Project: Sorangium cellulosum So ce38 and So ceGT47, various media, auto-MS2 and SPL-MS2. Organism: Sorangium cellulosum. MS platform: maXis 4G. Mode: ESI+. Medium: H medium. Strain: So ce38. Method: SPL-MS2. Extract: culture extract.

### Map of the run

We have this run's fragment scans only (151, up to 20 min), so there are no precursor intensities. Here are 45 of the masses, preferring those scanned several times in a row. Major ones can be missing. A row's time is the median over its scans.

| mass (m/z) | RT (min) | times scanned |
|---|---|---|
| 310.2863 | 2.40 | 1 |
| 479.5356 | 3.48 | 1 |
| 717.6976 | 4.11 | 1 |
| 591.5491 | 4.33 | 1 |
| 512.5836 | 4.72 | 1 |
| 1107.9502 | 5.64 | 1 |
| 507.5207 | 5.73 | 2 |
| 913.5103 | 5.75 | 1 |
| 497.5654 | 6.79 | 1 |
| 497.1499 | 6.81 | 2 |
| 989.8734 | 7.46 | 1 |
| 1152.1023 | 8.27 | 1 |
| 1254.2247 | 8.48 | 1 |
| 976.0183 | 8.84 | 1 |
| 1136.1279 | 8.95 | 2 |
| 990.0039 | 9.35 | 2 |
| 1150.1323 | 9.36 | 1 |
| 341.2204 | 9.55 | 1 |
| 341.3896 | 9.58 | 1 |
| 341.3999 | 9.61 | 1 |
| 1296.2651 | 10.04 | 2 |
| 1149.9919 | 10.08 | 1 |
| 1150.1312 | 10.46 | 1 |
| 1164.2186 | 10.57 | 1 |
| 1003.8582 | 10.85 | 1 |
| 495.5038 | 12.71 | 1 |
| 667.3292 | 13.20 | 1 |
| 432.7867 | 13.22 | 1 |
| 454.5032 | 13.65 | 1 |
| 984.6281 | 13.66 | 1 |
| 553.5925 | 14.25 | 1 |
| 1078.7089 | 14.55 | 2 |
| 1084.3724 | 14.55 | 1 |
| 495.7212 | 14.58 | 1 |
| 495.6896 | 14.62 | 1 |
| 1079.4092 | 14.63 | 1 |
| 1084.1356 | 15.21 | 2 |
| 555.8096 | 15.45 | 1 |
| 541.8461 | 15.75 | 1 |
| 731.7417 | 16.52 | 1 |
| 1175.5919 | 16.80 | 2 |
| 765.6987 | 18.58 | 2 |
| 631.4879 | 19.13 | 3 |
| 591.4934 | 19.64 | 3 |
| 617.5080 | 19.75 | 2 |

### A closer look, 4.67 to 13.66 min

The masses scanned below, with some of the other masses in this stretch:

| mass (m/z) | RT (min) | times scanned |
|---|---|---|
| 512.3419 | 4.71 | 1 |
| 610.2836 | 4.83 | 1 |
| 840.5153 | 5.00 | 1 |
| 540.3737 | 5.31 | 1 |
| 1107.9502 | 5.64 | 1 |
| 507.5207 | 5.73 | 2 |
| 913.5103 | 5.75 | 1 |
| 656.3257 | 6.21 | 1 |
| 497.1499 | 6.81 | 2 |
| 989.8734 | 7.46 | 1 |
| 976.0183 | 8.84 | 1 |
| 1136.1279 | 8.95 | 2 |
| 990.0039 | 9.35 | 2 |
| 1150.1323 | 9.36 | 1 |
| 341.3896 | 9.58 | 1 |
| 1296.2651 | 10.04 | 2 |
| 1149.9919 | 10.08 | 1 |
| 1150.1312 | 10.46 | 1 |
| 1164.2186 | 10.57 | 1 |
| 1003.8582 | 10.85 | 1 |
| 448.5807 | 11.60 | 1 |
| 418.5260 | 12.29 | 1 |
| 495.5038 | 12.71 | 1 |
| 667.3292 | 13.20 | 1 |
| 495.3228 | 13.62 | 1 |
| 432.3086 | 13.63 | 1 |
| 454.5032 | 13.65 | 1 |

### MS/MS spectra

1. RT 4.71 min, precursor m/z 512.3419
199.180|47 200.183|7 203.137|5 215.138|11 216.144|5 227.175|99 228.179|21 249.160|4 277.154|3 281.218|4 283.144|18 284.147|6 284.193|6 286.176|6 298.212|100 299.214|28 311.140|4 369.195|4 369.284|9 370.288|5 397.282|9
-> C25H46N5O6+; most likely C25H45N5O6 as [M+H]+. No structure assigned. Likely class: Polypeptides.
Assigned peaks: 397.282 C20H37N4O4+ loss of C5H9NO2 | 369.284 C19H37N4O3+ loss of C6H9NO3 | 298.212 C15H28N3O3+ | 286.176 C13H24N3O4+ | 284.193 C9H26N5O5+ | 249.160 C14H21N2O2+ | 227.175 C12H23N2O2+ | 216.144 C8H18N5O2+ | 215.138 C10H19N2O3+ | 199.180 C11H23N2O+

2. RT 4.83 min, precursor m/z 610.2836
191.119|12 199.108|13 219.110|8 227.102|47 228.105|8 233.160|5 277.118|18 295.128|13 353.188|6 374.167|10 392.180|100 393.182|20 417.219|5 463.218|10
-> C31H40N5O8+; most likely C31H39N5O8 as [M+H]+. No structure assigned. Likely class: Polypeptides.
Assigned peaks: 463.218 C22H31N4O7+ loss of C9H9NO | 417.219 C26H29N2O3+ loss of C5H11N3O5 | 374.167 C14H24N5O7+ | 295.128 C14H19N2O5+ | 277.118 C14H17N2O4+ | 233.160 C9H21N4O3+ | 227.102 C10H15N2O4+ | 199.108 C9H15N2O3+ | 191.119 C11H15N2O+
Structure candidates for C31H39N5O8 [M+H]+, most likely first: 0.18 CC(NC(=O)C(N)Cc1ccccc1)C(=O)N1CCCC1C(=O)NC(CCC(=O)O)C(=O)NC(Cc1ccccc1)C(=O)O (in silico) | 0.82 something else

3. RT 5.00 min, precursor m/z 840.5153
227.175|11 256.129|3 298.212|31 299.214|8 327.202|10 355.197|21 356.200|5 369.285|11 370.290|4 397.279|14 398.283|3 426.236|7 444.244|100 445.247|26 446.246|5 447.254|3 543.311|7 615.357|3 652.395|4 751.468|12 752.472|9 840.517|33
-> C39H70N9O11+; most likely C39H69N9O11 as [M+H]+. No structure assigned. Likely class: Polypeptides.
Assigned peaks: 840.517 precursor | 752.472 C35H62N9O9+ loss of C4H8O2 | 751.468 C36H63N8O9+ loss of C3H7NO2 | 369.285 C19H37N4O3+ | 227.175 C12H23N2O2+
Structure candidates for C39H69N9O11 [M+H]+, most likely first: 0.22 CCC(C)C(NC(=O)C(N)CC(C)C)C(=O)NC(C)C(=O)NC(C(=O)N1CCCC1C(=O)NC(C(=O)NCC(=O)NC(C(=O)NC(C)C(=O)O)C(C)C)C(C)O)C(C)C | 0.78 something else

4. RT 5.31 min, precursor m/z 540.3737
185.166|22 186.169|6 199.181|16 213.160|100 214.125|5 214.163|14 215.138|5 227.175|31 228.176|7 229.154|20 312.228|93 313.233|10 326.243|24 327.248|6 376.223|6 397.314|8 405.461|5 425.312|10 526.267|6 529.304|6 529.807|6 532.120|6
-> C27H50N5O6+; most likely C27H49N5O6 as [M+H]+. No structure assigned.
Assigned peaks: 425.312 C22H41N4O4+ loss of C5H9NO2 | 326.243 C17H32N3O3+ | 312.228 C16H30N3O3+ | 229.154 C11H21N2O3+ | 227.175 C12H23N2O2+ | 215.138 C10H19N2O3+ | 213.160 C11H21N2O2+ | 199.181 C11H23N2O+ | 185.166 C10H21N2O+

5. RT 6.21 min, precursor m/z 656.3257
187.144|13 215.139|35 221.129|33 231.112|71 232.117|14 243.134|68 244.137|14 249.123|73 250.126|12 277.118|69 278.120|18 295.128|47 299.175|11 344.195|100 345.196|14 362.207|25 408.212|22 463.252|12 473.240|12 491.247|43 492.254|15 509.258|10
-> C33H46N5O9+; most likely C33H45N5O9 as [M+H]+. No structure assigned.
Assigned peaks: 362.207 C19H28N3O4+ | 299.175 C18H23N2O2+ | 295.128 C14H19N2O5+ | 277.118 C14H17N2O4+ | 249.123 C13H17N2O3+ | 243.134 C11H19N2O4+ | 231.112 C13H15N2O2+ | 221.129 C12H17N2O2+ | 215.139 C10H19N2O3+ | 187.144 C9H19N2O2+

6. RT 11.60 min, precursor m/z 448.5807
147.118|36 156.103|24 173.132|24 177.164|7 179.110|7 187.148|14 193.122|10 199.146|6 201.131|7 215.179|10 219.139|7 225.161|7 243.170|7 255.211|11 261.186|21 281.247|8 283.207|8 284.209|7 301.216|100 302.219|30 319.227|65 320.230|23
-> Small ions: 173.132 C13H17+, 156.103 C8H14NO2+, 147.118 C11H15+. No formula scored well. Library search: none.

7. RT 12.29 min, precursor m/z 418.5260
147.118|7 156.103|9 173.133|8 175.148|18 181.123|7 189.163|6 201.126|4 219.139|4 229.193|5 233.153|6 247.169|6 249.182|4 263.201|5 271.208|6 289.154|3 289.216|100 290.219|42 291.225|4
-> Small ions: 173.133 C13H17+, 147.118 C11H15+. No formula scored well. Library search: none.

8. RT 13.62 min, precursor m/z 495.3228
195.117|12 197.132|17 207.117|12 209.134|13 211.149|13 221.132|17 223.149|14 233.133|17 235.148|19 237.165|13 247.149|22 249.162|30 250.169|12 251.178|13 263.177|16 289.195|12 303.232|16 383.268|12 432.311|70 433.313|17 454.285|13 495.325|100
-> Ranked ion formulas (unconfirmed): C27H47N2O4S+ 0.30. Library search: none.

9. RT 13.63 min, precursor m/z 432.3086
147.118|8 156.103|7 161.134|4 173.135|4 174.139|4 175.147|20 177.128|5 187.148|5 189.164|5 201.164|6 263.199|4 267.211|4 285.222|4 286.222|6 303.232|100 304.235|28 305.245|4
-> Level 2: Pellasoren A | C26H41NO4 | [M+H]+ | CCC=C(OC)C(=O)NC(C)C=C(C)C=C(C)C=CCC(C)C1OC(=O)C(C)CC1C No standard was run, so an isomer is possible.
Assigned peaks: 303.232 C20H31O2+ from *C(C)C=C(C)C=C(C)C=CCC(C)C1OC(=O)C(C)CC1C | 285.222 C20H29O+ loss of C6H13NO3 | 267.211 C20H27+ loss of C6H15NO4 | 263.199 C17H27O2+ loss of C9H15NO2 | 201.164 C15H21+ | 189.164 C14H21+ | 187.148 C14H19+ | 177.128 C12H17O+ | 175.147 C13H19+

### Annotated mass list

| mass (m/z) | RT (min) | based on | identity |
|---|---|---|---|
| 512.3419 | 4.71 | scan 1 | probably C25H45N5O6 [M+H]+ |
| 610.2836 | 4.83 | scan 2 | probably C31H39N5O8 [M+H]+ |
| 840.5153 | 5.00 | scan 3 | probably C39H69N9O11 [M+H]+ |
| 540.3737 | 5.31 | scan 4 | probably C27H49N5O6 [M+H]+ |
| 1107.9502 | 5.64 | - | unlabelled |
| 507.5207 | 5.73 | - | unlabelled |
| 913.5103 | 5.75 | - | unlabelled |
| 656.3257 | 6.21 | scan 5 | probably C33H45N5O9 [M+H]+ |
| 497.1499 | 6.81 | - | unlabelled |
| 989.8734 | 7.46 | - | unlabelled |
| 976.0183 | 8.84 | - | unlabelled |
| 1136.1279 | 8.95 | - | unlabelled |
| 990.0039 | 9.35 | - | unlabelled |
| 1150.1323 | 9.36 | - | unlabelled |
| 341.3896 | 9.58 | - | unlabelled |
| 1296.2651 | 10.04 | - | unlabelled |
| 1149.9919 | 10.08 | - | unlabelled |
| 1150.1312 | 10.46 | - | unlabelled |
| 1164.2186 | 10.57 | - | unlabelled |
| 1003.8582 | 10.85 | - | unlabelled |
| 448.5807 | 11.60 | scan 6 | unlabelled |
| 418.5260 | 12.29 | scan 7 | unlabelled |
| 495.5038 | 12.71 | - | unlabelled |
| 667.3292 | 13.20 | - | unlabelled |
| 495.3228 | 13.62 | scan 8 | unlabelled |
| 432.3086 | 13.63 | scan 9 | putatively Pellasoren A, C26H41NO4 [M+H]+ |
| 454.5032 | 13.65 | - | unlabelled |